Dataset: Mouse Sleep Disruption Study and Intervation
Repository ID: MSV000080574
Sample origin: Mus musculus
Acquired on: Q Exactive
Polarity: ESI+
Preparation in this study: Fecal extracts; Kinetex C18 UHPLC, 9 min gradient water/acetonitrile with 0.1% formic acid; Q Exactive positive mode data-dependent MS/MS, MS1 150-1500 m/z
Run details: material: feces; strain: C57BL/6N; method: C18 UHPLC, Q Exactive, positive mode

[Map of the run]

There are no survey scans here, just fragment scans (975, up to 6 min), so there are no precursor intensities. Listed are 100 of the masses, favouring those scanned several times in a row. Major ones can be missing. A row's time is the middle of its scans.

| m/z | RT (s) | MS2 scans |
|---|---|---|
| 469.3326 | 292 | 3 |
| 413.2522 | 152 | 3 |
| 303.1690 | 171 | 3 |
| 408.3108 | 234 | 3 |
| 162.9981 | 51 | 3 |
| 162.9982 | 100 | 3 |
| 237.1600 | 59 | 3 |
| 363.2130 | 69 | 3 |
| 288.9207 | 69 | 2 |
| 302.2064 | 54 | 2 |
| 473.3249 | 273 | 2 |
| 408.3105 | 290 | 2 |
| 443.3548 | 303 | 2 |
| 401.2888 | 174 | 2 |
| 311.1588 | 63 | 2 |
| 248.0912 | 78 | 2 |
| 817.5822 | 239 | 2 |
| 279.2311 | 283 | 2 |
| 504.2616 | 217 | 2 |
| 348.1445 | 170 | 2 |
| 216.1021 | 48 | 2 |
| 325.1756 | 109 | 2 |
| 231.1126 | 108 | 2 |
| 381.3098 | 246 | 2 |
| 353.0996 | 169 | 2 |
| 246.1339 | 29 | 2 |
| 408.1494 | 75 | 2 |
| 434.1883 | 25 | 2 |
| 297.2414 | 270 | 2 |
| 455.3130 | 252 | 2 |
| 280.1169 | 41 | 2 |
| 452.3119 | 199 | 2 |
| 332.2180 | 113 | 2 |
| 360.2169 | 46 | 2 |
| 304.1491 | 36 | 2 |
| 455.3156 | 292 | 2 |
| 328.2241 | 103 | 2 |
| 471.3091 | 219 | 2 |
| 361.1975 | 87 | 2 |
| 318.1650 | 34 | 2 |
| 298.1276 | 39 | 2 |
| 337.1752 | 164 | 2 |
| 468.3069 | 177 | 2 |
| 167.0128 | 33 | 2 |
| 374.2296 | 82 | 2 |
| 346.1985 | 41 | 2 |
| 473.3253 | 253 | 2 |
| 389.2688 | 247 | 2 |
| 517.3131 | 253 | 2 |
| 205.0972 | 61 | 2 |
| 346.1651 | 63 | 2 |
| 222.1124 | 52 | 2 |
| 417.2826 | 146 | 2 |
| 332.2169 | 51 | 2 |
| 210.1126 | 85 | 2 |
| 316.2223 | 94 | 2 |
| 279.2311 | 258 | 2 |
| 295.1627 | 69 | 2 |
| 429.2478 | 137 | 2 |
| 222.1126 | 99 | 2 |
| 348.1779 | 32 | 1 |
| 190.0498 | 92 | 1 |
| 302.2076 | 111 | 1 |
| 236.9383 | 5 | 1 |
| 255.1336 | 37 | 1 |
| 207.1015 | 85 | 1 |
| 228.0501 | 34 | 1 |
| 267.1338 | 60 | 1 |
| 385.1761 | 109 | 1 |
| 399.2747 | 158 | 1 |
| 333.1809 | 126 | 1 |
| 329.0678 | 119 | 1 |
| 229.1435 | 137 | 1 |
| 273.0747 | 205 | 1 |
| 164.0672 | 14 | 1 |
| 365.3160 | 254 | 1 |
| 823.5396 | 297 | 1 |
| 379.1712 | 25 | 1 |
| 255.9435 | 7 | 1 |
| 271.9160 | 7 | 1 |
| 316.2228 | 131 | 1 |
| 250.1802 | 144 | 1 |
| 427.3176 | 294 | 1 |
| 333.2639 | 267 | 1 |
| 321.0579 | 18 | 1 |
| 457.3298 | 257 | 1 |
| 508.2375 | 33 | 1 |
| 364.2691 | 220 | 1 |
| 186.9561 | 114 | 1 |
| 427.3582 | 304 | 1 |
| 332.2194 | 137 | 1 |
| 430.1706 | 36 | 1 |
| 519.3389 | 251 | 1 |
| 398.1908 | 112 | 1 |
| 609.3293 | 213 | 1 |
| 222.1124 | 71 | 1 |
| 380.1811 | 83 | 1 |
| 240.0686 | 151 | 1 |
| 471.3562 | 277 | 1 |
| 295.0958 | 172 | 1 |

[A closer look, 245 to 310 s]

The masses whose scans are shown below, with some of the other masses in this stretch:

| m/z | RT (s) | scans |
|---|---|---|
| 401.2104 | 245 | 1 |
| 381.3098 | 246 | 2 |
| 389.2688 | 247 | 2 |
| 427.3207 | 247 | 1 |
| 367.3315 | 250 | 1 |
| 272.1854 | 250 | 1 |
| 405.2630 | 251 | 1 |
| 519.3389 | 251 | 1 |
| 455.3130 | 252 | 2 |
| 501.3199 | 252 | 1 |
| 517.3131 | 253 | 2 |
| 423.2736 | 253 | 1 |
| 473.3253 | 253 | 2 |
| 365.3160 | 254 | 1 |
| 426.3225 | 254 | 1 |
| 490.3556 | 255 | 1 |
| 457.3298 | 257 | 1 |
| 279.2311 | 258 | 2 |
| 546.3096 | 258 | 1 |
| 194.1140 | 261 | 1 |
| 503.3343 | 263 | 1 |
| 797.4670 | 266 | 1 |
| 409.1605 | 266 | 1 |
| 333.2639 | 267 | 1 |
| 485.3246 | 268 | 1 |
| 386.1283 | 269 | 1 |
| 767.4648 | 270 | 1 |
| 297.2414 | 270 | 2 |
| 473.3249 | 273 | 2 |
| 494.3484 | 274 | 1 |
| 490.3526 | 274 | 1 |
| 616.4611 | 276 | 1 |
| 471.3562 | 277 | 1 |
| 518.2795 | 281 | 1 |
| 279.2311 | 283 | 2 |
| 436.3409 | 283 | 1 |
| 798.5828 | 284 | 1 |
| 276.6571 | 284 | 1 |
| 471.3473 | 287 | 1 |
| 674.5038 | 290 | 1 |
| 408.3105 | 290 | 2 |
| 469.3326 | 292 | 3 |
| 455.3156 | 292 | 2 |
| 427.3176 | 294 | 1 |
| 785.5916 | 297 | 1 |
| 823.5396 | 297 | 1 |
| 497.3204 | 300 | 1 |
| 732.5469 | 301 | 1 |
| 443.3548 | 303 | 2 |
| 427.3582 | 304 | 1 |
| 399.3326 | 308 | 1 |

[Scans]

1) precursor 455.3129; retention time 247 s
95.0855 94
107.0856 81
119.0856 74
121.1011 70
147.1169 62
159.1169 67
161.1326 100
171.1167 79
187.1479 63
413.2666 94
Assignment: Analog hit: Asiatic Acid | CC1CCC2(C(=O)O)CCC3(C)C(=CCC4C5(C)CC(O)C(O)C(C)(CO)C5CCC43C)C2C1C | [M+H-H2O]+ | delta -16.0313 | -CH4. That gives C29H43O4+. The formula is firmer than the structure.
Annotated peaks:
187.1479 C14H19+
171.1167 C13H15+
161.1326 C12H17+
159.1169 C12H15+
147.1169 C11H15+
121.1011 C9H13+
119.0856 C9H11+
107.0856 C8H11+
95.0855 C7H11+

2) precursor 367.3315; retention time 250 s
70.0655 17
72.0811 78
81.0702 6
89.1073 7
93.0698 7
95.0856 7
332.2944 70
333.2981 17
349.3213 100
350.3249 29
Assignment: The ion is C22H43N2O2+. Confidence 0.99.
Annotated peaks:
349.3213 C22H41N2O+
332.2944 C22H38NO+
95.0856 C7H11+
93.0698 C7H9+
89.1073 C4H13N2+
81.0702 C6H9+
72.0811 C4H10N+
70.0655 C4H8N+

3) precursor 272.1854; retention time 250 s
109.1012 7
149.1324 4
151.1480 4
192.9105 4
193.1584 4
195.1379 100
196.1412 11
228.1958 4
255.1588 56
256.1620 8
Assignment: The ion is C14H26NO4+. Confidence 1.00.
Annotated peaks:
255.1588 C14H23O4+
195.1379 C12H19O2+
151.1480 C11H19+
109.1012 C8H13+

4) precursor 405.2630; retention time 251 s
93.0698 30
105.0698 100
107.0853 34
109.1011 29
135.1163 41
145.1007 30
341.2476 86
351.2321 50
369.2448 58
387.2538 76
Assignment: The ion is C24H37O5+. Confidence 1.00. Likely class: Steroids and steroid derivatives.
Annotated peaks:
387.2538 C24H35O4+
351.2321 C24H31O2+
341.2476 C23H33O2+
145.1007 C11H13+
135.1163 C10H15+
109.1011 C8H13+
107.0853 C8H11+
105.0698 C8H9+
93.0698 C7H9+

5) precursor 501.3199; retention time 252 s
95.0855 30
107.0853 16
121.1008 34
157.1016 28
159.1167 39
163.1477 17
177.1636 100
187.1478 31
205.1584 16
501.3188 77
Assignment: The ion is C30H45O6+. Confidence 1.00. Likely class: Prenol lipids.
Annotated peaks:
501.3188 precursor
205.1584 C14H21O+
187.1478 C14H19+
177.1636 C13H21+
163.1477 C12H19+
159.1167 C12H15+
157.1016 C12H13+
121.1008 C9H13+
107.0853 C8H11+
95.0855 C7H11+

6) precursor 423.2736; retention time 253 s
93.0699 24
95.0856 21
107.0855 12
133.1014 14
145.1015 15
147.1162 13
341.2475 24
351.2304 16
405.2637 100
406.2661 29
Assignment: The ion is C24H39O6+. Confidence 0.97.
Annotated peaks:
405.2637 C24H37O5+
351.2304 C24H31O2+
341.2475 C23H33O2+
147.1162 C11H15+
145.1015 C11H13+
133.1014 C10H13+
107.0855 C8H11+
95.0856 C7H11+
93.0699 C7H9+

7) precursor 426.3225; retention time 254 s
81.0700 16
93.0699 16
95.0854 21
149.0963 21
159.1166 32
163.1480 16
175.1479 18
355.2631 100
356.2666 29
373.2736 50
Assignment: [M+NH4]+ of C24H40O5. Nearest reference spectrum cholic acid, CC(CCC(=O)O)C1CCC2C3C(O)CC4CC(O)CCC4(C)C3CC(O)C12C; the fit is partial, so an isomer is as likely. Compound class: Steroids and steroid derivatives.
Annotated peaks:
373.2736 C24H37O3+
355.2631 C24H35O2+
175.1479 C13H19+
159.1166 C12H15+
95.0854 C7H11+
93.0699 C7H9+
81.0700 C6H9+

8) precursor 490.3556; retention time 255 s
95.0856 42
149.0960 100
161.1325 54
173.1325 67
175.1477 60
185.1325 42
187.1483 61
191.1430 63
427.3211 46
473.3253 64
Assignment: Ion C29H48NO5+, likely [M+NH4]+ of C29H44O5; structure open. Confidence 0.93.
Annotated peaks:
473.3253 C29H45O5+
427.3211 C28H43O3+
191.1430 C13H19O+
187.1483 C14H19+
185.1325 C14H17+
175.1477 C13H19+
173.1325 C13H17+
161.1325 C12H17+
149.0960 C10H13O+
95.0856 C7H11+

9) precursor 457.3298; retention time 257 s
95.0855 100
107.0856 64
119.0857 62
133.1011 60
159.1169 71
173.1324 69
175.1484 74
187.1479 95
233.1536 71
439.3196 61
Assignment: Level 3: related to the [M+H-H2O]+ ion of Asiatic Acid, CC1CCC2(C(=O)O)CCC3(C)C(=CCC4C5(C)CC(O)C(O)C(C)(CO)C5CCC43C)C2C1C, with -CH2 (-14.0157 Da). That gives C29H45O4+. The scaffold is a hypothesis.
Annotated peaks:
439.3196 C29H43O3+
233.1536 C15H21O2+
187.1479 C14H19+
175.1484 C13H19+
173.1324 C13H17+
159.1169 C12H15+
133.1011 C10H13+
119.0857 C9H11+
107.0856 C8H11+
95.0855 C7H11+

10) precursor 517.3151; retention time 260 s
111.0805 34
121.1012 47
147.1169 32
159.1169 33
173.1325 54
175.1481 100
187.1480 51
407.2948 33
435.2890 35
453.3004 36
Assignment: Level 3: related to the [M+H]+ ion of ilexgeninA, CC1CCC2(C(=O)O)CCC3(C)C(=CCC4C5(C)CCC(O)C(C)(C(=O)O)C5CCC43C)C2C1(C)O, with +O -H2 (+13.9793 Da). Ion C30H45O7+, neutral C30H44O7. Probably CH2 oxidized to a carbonyl; the site is not known. The formula is firmer than the structure.
Annotated peaks:
453.3004 C29H41O4+
435.2890 C29H39O3+
407.2948 C28H39O2+
187.1480 C14H19+
175.1481 C13H19+
173.1325 C13H17+
159.1169 C12H15+
147.1169 C11H15+
121.1012 C9H13+

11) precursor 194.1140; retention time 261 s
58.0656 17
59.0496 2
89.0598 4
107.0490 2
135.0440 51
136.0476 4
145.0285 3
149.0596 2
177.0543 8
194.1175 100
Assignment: By mass alone: 89.0598 C4H9O2+, 58.0656 C3H8N+.

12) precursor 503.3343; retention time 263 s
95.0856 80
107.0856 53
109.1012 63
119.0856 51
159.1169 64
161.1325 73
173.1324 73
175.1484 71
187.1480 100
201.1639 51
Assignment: C30H46O6, [M+H]+: ilexgeninA or an isomer (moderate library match). CC1CCC2(C(=O)O)CCC3(C)C(=CCC4C5(C)CCC(O)C(C)(C(=O)O)C5CCC43C)C2C1(C)O. Belongs to Lipids and lipid-like molecules > Prenol lipids.
Annotated peaks:
201.1639 C15H21+
187.1480 C14H19+
175.1484 C13H19+
173.1324 C13H17+
161.1325 C12H17+
159.1169 C12H15+
119.0856 C9H11+
109.1012 C8H13+
107.0856 C8H11+
95.0856 C7H11+

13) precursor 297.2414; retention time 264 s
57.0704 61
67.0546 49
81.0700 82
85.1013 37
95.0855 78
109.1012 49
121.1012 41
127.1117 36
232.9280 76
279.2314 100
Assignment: The ion is C18H33O3+. Confidence 1.00.
Annotated peaks:
279.2314 C18H31O2+
127.1117 C8H15O+
121.1012 C9H13+
109.1012 C8H13+
95.0855 C7H11+
85.1013 C6H13+
81.0700 C6H9+
67.0546 C5H7+
57.0704 C4H9+

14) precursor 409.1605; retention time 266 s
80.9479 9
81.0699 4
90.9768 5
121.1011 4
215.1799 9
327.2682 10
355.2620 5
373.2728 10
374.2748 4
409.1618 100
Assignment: Best ion formula, uncertain: C22H26NaO6+. Another ion of the same compound would help confirm this.

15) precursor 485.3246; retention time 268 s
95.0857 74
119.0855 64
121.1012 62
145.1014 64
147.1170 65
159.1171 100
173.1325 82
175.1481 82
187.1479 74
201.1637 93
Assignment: Comes out with scan 12, and the two masses fit one molecule, C30H46O6, as [M+H]+ there and [M+H-H2O]+ here. So this ion is probably C30H45O5+.
Annotated peaks:
201.1637 C15H21+
187.1479 C14H19+
175.1481 C13H19+
173.1325 C13H17+
159.1171 C12H15+
147.1170 C11H15+
145.1014 C11H13+
121.1012 C9H13+
119.0855 C9H11+
95.0857 C7H11+

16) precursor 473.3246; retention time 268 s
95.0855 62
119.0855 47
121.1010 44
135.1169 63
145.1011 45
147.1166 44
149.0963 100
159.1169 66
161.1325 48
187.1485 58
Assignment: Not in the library, but it fragments like a known compound (C=C(C)C1CCC2(C(=O)O)CCC3(C)C(CCC4C5(C)CCC(=O)C(C)(C)C5C(O)CC43C)C12) offset by +1.9793 = +O -CH2. Likely C29H44O5, observed as [M+H]+. The link is tentative.
Annotated peaks:
187.1485 C14H19+
161.1325 C12H17+
159.1169 C12H15+
149.0963 C10H13O+
147.1166 C11H15+
145.1011 C11H13+
135.1169 C10H15+
121.1010 C9H13+
119.0855 C9H11+
95.0855 C7H11+

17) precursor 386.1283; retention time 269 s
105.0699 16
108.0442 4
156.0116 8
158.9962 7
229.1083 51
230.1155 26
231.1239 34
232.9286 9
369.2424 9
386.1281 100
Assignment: Ion C18H20N5O3S+, likely [M+H]+ of C18H19N5O3S; structure open. Confidence 0.93.
Annotated peaks:
386.1281 precursor
231.1239 C12H15N4O+
230.1155 C12H14N4O+•
229.1083 C12H13N4O+
156.0116 C6H6NO2S+
108.0442 C6H6NO+
105.0699 C8H9+

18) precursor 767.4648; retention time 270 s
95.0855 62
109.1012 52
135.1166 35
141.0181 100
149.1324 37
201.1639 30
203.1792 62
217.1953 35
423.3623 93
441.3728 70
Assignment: By mass alone: 149.1324 C11H17+, 135.1166 C10H15+, 109.1012 C8H13+, 95.0855 C7H11+.

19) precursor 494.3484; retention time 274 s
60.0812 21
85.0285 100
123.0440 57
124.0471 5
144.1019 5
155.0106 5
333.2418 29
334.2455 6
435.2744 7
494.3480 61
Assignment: CAR 21:4;O2, C28H47NO6, [M+H]+; acylcarnitine by its class-specific fragments.
Annotated peaks:
494.3480 precursor
435.2744 C25H39O6+
333.2418 C21H33O3+
144.1019 C7H14NO2+
123.0440 C7H7O2+
85.0285 C4H5O2+
60.0812 C3H10N+

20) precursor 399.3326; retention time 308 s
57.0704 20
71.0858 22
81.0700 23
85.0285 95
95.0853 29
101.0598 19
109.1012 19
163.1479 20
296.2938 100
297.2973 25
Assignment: By mass alone: 163.1479 C12H19+, 109.1012 C8H13+, 95.0853 C7H11+, 85.0285 C4H5O2+, 81.0700 C6H9+, 71.0858 C5H11+, 57.0704 C4H9+. Ranked ion formulas (unconfirmed): C21H43N4O3+ 0.13.

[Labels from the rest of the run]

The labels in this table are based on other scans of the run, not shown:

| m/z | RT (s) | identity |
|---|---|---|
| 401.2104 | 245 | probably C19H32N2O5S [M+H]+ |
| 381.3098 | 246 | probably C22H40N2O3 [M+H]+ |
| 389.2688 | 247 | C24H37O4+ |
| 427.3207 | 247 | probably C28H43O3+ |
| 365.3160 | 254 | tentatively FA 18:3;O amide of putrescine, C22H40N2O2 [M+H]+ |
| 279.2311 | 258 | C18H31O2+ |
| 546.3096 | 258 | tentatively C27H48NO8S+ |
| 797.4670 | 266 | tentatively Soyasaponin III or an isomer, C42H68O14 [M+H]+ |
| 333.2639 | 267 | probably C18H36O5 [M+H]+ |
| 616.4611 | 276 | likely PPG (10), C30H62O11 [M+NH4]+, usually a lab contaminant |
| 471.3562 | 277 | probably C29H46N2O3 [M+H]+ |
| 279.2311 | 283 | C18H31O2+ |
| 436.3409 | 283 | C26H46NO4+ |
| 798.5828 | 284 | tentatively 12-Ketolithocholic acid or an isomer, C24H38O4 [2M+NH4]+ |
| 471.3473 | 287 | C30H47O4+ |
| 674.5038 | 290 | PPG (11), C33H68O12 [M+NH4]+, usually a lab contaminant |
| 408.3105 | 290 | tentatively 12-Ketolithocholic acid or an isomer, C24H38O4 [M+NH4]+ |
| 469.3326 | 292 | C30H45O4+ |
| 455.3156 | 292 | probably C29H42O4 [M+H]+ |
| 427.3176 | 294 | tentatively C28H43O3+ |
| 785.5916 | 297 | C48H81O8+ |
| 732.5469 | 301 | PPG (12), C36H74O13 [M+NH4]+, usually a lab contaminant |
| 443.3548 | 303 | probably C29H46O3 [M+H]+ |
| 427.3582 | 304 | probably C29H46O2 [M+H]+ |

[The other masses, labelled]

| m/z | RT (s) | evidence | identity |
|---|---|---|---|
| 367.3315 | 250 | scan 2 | C22H43N2O2+ |
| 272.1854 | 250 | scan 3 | C14H26NO4+ |
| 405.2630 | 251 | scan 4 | C24H37O5+ |
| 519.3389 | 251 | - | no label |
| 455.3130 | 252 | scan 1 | C29H43O4+ |
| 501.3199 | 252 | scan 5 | C30H45O6+ |
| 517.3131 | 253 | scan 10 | probably C30H44O7 [M+H]+ |
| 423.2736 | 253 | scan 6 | C24H39O6+ |
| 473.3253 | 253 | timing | probably [M+H]+ of the molecule that gives 490.3556 (C29H44O5) |
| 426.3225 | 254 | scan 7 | tentatively cholic acid or an isomer, C24H40O5 [M+NH4]+ |
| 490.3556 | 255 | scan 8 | probably C29H44O5 [M+NH4]+ |
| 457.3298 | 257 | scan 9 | C29H45O4+ |
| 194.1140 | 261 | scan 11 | no label |
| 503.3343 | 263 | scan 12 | tentatively ilexgeninA or an isomer, C30H46O6 [M+H]+ |
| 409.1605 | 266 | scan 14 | tentatively C22H26NaO6+ |
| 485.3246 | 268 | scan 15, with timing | probably [M+H-H2O]+ of the molecule that gives 503.3343 (tentatively ilexgeninA or an isomer) |
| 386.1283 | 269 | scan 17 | probably C18H19N5O3S [M+H]+ |
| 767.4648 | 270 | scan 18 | no label |
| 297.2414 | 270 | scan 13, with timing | probably [M+H-2H2O]+ of the molecule that gives 333.2639 (C18H36O5) |
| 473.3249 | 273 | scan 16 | probably C29H44O5 [M+H]+ |
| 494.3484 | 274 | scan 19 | CAR 21:4;O2, C28H47NO6 [M+H]+ |
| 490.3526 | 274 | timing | probably [M+NH4]+ of the molecule that gives 473.3249 (C29H44O5) |
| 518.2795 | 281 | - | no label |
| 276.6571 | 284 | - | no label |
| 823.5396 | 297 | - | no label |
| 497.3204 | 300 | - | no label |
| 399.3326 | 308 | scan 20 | no label |

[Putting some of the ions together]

- At 255 s, 2 masses probably come from one molecule, C29H44O5: 490.3556 [M+NH4]+ and 473.3253 [M+H]+.
- At 263 s, 2 masses probably come from one molecule, tentatively ilexgeninA or an isomer (C30H46O6): 503.3343 [M+H]+ and 485.3246 [M+H-H2O]+.
- At 267 s, 2 masses probably come from one molecule, C18H36O5: 333.2639 [M+H]+ and 297.2414 [M+H-2H2O]+.
- At 273 s, 2 masses probably come from one molecule, C29H44O5: 473.3249 [M+H]+ and 490.3526 [M+NH4]+.